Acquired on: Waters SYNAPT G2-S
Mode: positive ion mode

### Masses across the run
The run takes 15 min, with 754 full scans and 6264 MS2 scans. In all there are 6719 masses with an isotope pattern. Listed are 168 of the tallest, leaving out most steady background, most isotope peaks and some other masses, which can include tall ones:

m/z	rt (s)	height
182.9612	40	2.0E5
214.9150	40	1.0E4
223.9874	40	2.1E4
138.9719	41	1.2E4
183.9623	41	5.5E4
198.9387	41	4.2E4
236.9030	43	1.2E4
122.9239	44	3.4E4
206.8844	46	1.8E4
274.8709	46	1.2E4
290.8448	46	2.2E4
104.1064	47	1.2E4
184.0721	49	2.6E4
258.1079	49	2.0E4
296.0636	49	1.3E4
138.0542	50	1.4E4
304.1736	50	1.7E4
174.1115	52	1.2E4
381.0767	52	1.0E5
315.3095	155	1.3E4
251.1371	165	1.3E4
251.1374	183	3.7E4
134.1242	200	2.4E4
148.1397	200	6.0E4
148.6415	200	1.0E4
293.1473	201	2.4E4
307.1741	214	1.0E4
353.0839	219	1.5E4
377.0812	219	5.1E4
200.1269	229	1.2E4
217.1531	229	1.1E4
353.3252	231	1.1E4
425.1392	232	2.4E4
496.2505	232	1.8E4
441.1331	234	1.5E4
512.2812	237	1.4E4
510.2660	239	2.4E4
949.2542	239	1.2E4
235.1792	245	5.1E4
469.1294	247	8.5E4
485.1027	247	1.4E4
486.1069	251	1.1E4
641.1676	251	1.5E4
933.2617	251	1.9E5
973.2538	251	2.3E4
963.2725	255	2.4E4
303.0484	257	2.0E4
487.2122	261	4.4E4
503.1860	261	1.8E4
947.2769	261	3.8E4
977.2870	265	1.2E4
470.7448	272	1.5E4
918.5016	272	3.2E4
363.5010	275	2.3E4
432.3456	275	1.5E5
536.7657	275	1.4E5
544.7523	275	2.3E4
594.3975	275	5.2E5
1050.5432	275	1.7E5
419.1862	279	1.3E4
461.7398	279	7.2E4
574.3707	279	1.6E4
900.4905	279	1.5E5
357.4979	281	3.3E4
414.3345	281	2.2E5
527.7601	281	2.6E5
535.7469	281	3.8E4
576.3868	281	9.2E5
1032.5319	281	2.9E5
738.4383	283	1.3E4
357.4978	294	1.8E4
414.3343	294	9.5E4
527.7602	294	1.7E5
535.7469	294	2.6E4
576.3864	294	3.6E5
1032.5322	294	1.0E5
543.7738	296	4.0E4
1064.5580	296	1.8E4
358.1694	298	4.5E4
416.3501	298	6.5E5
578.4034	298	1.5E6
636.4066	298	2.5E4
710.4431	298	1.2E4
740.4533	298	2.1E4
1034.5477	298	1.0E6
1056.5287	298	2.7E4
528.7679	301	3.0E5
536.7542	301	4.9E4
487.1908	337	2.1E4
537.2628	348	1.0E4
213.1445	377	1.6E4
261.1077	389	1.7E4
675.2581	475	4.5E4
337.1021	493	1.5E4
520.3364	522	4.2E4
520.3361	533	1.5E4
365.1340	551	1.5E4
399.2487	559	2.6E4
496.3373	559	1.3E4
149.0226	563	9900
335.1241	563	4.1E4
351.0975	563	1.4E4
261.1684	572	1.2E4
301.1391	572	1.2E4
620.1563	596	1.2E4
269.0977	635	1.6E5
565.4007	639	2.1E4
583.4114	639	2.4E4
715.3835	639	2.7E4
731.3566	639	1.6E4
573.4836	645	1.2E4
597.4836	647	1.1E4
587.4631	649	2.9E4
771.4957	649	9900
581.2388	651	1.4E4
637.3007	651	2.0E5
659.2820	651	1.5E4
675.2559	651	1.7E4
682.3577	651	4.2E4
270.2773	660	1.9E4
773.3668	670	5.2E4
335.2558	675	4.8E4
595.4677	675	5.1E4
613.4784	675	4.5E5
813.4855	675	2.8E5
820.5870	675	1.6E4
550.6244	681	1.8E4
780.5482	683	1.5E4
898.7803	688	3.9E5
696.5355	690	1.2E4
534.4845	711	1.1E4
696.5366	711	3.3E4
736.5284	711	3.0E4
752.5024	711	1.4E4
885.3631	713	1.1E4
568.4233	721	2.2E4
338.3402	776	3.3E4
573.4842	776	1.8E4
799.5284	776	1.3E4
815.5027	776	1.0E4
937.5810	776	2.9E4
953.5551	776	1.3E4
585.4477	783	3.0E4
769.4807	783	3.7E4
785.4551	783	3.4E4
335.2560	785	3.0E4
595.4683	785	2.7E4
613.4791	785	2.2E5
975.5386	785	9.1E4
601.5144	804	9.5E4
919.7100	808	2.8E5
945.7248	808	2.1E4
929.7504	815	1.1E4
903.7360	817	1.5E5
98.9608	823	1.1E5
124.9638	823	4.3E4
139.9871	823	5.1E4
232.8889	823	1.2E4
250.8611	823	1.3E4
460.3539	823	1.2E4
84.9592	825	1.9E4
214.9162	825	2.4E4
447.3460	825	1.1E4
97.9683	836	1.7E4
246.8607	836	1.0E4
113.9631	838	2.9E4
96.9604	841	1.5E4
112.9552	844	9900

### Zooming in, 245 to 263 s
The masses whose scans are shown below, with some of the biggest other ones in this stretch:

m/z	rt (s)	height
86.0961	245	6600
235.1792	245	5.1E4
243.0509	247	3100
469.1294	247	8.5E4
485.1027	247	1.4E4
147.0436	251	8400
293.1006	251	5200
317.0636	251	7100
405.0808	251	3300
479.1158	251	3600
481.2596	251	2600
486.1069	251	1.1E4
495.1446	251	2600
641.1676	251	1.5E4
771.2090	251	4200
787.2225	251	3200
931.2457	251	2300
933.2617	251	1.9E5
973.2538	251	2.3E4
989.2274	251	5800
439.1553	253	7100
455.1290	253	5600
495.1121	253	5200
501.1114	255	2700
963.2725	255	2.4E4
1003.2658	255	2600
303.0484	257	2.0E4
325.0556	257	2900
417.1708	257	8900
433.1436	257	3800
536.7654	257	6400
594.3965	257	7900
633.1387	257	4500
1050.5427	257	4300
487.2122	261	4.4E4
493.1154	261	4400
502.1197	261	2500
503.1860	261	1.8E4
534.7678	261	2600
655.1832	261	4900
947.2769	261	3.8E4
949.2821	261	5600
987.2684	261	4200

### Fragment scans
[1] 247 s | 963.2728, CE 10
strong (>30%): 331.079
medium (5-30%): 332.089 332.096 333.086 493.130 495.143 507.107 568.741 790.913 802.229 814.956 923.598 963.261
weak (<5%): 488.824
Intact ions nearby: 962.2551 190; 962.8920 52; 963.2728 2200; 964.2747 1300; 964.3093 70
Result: Ion formula probably C44H51O24+. Confidence 0.57.
Peak formulas, by exact mass:
963.261 = precursor
507.107 = C30H19O8+
495.143 = C30H23O7+
493.130 = C23H25O12+
331.079 = C17H15O7+

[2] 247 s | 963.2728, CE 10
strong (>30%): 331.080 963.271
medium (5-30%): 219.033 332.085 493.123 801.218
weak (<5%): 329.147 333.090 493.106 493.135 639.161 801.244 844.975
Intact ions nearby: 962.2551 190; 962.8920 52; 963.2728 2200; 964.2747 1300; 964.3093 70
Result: C44H51O24+; most likely C44H51O24 as [M]+. No structure assigned. Confidence 0.74.
Peak formulas, by exact mass:
963.271 = precursor
801.244 = C35H45O21+ (C9H6O3 lost)
801.218 = C38H41O19+ (C6H10O5 lost)
639.161 = C21H35O22+
493.106 = C33H17O5+
331.080 = C17H15O7+

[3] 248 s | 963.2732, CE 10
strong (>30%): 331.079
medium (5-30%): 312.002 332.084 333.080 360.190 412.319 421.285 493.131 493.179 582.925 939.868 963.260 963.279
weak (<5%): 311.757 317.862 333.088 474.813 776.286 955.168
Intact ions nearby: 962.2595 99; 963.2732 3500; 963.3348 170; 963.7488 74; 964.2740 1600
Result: Ion formula probably C44H51O24+. Confidence 0.57.
Peak formulas, by exact mass:
963.279 = precursor
493.179 = C35H25O3+
493.131 = C23H25O12+
421.285 = C32H37+
333.080 = C13H17O10+
331.079 = C17H15O7+

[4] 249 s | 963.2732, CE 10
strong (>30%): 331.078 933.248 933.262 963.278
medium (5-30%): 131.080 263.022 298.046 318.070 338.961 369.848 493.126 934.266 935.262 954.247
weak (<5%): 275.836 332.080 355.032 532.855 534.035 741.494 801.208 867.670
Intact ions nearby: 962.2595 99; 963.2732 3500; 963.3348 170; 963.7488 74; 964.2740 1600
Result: Tentatively COc1cc(C=CC(=O)OC2C(C)OC(OCC3OC(Oc4cc5c(OC6OC(CO)C(O)C(O)C6O)cc(O)cc5[o+]c4-c4cc(O)c(O)c(OC)c4)C(O)C(O)C3O)C(O)C2O)ccc1O or a related isomer (C44H51O24, [M]+). This scan alone may not settle the call. Confidence 0.52.
Possible structures for C44H51O24 [M]+ (probability):
COc1cc(C=CC(=O)OC2C(C)OC(OCC3OC(Oc4cc5c(OC6OC(CO)C(O)C(O)C6O)cc(O)cc5[o+]c4-c4cc(O)c(O)c(OC)c4)C(O)C(O)C3O)C(O)C2O)ccc1O 0.30
COc1ccc(C=CC(=O)OC2C(C)OC(OCC3OC(Oc4cc5c(OC6OC(CO)C(O)C(O)C6O)cc(O)cc5[o+]c4-c4cc(O)c(O)c(OC)c4)C(O)C(O)C3O)C(O)C2O)cc1O 0.04
COc1cc(C=CC(=O)OC2C(O)C(C)OC(OC3C(CO)OC(Oc4cc5c(OC6OC(CO)C(O)C(O)C6O)cc(O)cc5[o+]c4-c4cc(O)c(O)c(OC)c4)C(O)C3O)C2O)ccc1O 0.03
none of these 0.63
Peak formulas, by exact mass:
963.278 = precursor
933.262 = C43H49O23+ (CH2O lost)
801.208 = C34H41O22+ (C10H10O2 lost)
493.126 = C30H21O7+
331.078 = C17H15O7+

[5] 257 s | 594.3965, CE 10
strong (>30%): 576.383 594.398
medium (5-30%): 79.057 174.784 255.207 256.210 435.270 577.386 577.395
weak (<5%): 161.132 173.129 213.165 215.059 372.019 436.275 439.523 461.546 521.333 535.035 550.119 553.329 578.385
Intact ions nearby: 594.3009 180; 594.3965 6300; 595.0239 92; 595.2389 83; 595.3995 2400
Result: Ion formula probably C33H56NO8+. Confidence 0.54.
Peak formulas, by exact mass:
594.398 = precursor
577.395 = C33H55NO7+•
576.383 = C33H54NO7+ (H2O lost)
435.270 = C25H39O6+ (C8H17NO2 lost)
161.132 = C12H17+

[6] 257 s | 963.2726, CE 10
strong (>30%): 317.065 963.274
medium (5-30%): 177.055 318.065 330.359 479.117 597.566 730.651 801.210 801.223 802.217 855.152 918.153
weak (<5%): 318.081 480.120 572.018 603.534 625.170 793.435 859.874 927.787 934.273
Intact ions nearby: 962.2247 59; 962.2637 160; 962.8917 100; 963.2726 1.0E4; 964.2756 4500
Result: C44H51O24+; most likely C44H51O24 as [M]+. No structure assigned. Confidence 0.89. Class: Flavonoids.
Possible structures for C44H51O24 [M]+ (probability):
COc1ccc(C=CC(=O)OC2C(C)OC(OCC3OC(Oc4cc5c(OC6OC(CO)C(O)C(O)C6O)cc(O)cc5[o+]c4-c4cc(O)c(O)c(OC)c4)C(O)C(O)C3O)C(O)C2O)cc1O 0.19
COc1cc(C=CC(=O)OC2C(O)C(C)OC(OC3C(CO)OC(Oc4cc5c(OC6OC(CO)C(O)C(O)C6O)cc(O)cc5[o+]c4-c4cc(O)c(O)c(OC)c4)C(O)C3O)C2O)ccc1O 0.15
COc1cc(C=CC(=O)OC2C(O)C(COC3OC(C)C(O)C(O)C3O)OC(Oc3cc4c(OC5OC(CO)C(O)C(O)C5O)cc(O)cc4[o+]c3-c3cc(O)c(O)c(OC)c3)C2O)ccc1O 0.12
COc1cc(C=CC(=O)OC2C(C)OC(OCC3OC(Oc4cc5c(OC6OC(CO)C(O)C(O)C6O)cc(O)cc5[o+]c4-c4cc(O)c(O)c(OC)c4)C(O)C(O)C3O)C(O)C2O)ccc1O 0.10
none of these 0.44
Peak formulas, by exact mass:
963.274 = precursor
802.217 = C34H42O22+•
801.223 = C38H41O19+ (C6H10O5 lost)
801.210 = C34H41O22+ (C10H10O2 lost)
625.170 = C28H33O16+
479.117 = C22H23O12+
317.065 = C16H13O7+
177.055 = C10H9O3+

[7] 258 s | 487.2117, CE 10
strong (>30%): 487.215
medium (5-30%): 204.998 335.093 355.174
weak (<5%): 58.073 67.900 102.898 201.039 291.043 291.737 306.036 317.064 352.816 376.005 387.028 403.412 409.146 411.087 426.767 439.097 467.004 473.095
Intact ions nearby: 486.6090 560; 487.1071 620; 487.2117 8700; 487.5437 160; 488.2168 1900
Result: Ion formula probably C21H36NaO11+.

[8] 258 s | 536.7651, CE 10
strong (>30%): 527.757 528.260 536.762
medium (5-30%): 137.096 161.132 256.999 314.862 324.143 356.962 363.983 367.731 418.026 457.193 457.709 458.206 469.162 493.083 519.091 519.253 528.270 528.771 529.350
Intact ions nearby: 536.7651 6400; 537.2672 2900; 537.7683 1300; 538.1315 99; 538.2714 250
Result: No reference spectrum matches. No formula scored well.

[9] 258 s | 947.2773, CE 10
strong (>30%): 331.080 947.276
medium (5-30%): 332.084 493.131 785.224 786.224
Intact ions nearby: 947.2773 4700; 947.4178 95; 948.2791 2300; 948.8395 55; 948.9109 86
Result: Tentatively Malvidin-3-(p-coumaroyl)-rutinoside-5-glucoside, COc1cc(-c2[o+]c3cc(O)cc(OC4OC(CO)C(O)C(O)C4O)c3cc2OC2OC(COC3OC(C)C(OC(=O)C=Cc4ccc(O)cc4)C(O)C3O)C(O)C(O)C2O)cc(OC)c1O or a related isomer (C44H51O23, [M]+). Confidence 0.51. Class: Flavonoids.
Peak formulas, by exact mass:
947.276 = precursor
785.224 = C38H41O18+ (C6H10O5 lost)
493.131 = C23H25O12+
331.080 = C17H15O7+

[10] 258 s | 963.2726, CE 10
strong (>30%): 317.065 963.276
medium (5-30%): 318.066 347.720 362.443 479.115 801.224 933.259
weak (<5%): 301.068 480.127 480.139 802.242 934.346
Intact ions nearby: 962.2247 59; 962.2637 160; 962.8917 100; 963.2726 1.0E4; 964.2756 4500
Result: Tentatively COc1cc(C=CC(=O)OC2C(C)OC(OCC3OC(Oc4cc5c(OC6OC(CO)C(O)C(O)C6O)cc(O)cc5[o+]c4-c4cc(O)c(O)c(OC)c4)C(O)C(O)C3O)C(O)C2O)ccc1O or a related isomer (C44H51O24, [M]+). Confidence 0.52. Class: Flavonoids.
Possible structures for C44H51O24 [M]+ (probability):
COc1cc(C=CC(=O)OC2C(C)OC(OCC3OC(Oc4cc5c(OC6OC(CO)C(O)C(O)C6O)cc(O)cc5[o+]c4-c4cc(O)c(O)c(OC)c4)C(O)C(O)C3O)C(O)C2O)ccc1O 0.33
COc1ccc(C=CC(=O)OC2C(C)OC(OCC3OC(Oc4cc5c(OC6OC(CO)C(O)C(O)C6O)cc(O)cc5[o+]c4-c4cc(O)c(O)c(OC)c4)C(O)C(O)C3O)C(O)C2O)cc1O 0.04
COc1cc(C=CC(=O)OC2C(O)C(C)OC(OC3C(CO)OC(Oc4cc5c(OC6OC(CO)C(O)C(O)C6O)cc(O)cc5[o+]c4-c4cc(O)c(O)c(OC)c4)C(O)C3O)C2O)ccc1O 0.04
none of these 0.59
Peak formulas, by exact mass:
963.276 = precursor
933.259 = C43H49O23+ (CH2O lost)
479.115 = C22H23O12+
317.065 = C16H13O7+
301.068 = C16H13O6+

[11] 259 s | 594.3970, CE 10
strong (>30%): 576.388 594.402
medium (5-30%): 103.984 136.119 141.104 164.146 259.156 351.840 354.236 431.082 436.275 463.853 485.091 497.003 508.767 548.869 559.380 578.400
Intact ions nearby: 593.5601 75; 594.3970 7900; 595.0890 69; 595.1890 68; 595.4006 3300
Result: Ion formula probably C33H56NO8+. This scan alone may not settle the call.

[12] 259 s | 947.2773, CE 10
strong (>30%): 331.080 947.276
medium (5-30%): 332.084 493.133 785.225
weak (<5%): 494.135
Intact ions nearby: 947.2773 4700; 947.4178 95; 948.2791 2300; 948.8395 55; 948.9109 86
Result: Tentatively Malvidin-3-(p-coumaroyl)-rutinoside-5-glucoside, COc1cc(-c2[o+]c3cc(O)cc(OC4OC(CO)C(O)C(O)C4O)c3cc2OC2OC(COC3OC(C)C(OC(=O)C=Cc4ccc(O)cc4)C(O)C3O)C(O)C(O)C2O)cc(OC)c1O or a related isomer (C44H51O23, [M]+). Confidence 0.52. Class: Flavonoids.
Peak formulas, by exact mass:
947.276 = precursor
785.225 = C38H41O18+ (C6H10O5 lost)
493.133 = C23H25O12+
331.080 = C17H15O7+

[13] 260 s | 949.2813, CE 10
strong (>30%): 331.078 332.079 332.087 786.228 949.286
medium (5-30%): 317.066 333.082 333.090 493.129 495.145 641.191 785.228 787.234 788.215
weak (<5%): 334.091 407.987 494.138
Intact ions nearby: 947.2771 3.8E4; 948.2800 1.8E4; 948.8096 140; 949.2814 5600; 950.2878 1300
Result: C44H51O23+; most likely C44H51O23 as [M]+. No structure assigned. The selected precursor is its M+2 isotope peak. Confidence 0.73.

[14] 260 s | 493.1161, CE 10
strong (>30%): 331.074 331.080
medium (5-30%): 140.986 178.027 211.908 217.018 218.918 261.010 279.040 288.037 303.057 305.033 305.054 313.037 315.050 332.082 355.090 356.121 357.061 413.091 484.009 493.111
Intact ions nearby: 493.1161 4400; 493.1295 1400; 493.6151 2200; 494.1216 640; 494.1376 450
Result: Likely multiply charged ion. This ion alone may not settle the call. Confidence 0.90.

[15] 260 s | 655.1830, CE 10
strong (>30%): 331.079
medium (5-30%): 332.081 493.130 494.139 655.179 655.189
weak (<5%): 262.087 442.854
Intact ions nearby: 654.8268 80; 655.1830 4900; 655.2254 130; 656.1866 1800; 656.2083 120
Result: Ion formula C29H35O17+; adduct and structure open. Confidence 0.99.
Peak formulas, by exact mass:
655.189 = precursor
655.179 = precursor
494.139 = C23H26O12+•
493.130 = C23H25O12+ (C6H10O5 lost)
331.079 = C17H15O7+

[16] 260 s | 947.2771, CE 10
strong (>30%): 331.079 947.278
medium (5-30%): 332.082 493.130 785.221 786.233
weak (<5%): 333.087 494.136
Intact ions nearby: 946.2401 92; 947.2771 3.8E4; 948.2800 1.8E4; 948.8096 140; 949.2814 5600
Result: Tentatively Malvidin-3-(p-coumaroyl)-rutinoside-5-glucoside, COc1cc(-c2[o+]c3cc(O)cc(OC4OC(CO)C(O)C(O)C4O)c3cc2OC2OC(COC3OC(C)C(OC(=O)C=Cc4ccc(O)cc4)C(O)C3O)C(O)C(O)C2O)cc(OC)c1O or a related isomer (C44H51O23, [M]+). Confidence 0.52.
Peak formulas, by exact mass:
947.278 = precursor
785.221 = C38H41O18+ (C6H10O5 lost)
493.130 = C23H25O12+
331.079 = C17H15O7+

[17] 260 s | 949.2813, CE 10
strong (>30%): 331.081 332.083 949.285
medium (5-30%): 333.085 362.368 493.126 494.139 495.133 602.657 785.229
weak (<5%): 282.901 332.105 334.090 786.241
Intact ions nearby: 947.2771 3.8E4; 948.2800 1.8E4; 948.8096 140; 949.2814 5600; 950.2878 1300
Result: C44H51O23+; most likely C44H51O23 as [M]+. No structure assigned. The selected precursor is its M+2 isotope peak. Confidence 0.72.

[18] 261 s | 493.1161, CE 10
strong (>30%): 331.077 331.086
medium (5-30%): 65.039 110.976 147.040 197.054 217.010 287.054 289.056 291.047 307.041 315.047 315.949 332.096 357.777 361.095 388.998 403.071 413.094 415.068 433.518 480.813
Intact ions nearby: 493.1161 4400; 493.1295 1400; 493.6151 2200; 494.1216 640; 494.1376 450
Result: Likely multiply charged ion. This ion alone may not settle the call. Confidence 0.90.

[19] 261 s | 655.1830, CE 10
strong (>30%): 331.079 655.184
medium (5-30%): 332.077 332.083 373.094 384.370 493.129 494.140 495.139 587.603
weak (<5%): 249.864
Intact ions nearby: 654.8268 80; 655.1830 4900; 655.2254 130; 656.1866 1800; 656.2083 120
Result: Ion formula C29H35O17+; adduct and structure open. This scan alone may not settle the call. Confidence 0.94.
Peak formulas, by exact mass:
655.184 = precursor
373.094 = C12H21O13+
331.079 = C17H15O7+

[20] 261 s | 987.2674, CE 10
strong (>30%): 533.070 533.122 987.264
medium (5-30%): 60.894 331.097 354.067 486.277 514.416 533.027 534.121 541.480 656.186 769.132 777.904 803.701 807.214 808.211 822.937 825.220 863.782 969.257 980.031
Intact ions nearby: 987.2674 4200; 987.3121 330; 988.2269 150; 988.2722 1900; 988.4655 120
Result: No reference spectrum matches. No formula scored well. Mass differences fit H2O to 969.257, C6H10O5 to 825.220.

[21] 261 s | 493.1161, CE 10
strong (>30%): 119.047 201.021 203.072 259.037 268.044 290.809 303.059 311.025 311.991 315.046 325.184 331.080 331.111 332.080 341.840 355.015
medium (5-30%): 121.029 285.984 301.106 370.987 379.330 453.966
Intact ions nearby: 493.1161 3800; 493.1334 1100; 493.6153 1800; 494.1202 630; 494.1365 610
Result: Likely multiply charged ion. This ion alone may not settle the call. Confidence 0.90.

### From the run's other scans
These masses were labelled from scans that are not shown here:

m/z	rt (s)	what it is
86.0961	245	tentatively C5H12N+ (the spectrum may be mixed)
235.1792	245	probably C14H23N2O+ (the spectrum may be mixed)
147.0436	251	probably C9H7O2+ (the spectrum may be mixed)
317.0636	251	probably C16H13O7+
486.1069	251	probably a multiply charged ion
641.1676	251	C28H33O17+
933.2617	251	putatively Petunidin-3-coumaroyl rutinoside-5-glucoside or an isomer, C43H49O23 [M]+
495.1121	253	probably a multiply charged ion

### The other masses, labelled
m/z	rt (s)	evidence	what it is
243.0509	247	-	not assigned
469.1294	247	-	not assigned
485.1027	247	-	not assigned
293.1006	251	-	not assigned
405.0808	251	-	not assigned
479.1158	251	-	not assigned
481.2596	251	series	probably a PEG-type polymer or detergent, in a series 44.026 Da apart in neutral mass
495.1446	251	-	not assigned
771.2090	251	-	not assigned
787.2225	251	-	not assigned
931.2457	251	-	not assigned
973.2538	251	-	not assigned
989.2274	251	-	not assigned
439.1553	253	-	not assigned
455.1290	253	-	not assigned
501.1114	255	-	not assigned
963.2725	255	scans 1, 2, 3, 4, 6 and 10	tentatively COc1cc(C=CC(=O)OC2C(C)OC(OCC3OC(Oc4cc5c(OC6OC(CO)C(O)C(O)C6O)cc(O)cc5[o+]c4-c4cc(O)c(O)c(OC)c4)C(O)C(O)C3O)C(O)C2O)ccc1O or an isomer, C44H51O24 [M]+
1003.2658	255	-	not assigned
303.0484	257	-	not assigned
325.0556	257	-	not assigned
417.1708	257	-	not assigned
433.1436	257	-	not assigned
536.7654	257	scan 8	not assigned
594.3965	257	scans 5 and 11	tentatively C33H56NO8+
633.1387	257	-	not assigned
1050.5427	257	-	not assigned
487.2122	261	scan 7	tentatively C21H36NaO11+
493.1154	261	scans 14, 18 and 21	probably a multiply charged ion
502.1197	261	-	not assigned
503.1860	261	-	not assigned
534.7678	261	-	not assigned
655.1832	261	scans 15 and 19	C29H35O17+
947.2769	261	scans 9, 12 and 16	tentatively Malvidin-3-(p-coumaroyl)-rutinoside-5-glucoside or an isomer, C44H51O23 [M]+
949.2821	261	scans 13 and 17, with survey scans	probably an isotope peak of 947.2769
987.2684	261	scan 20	not assigned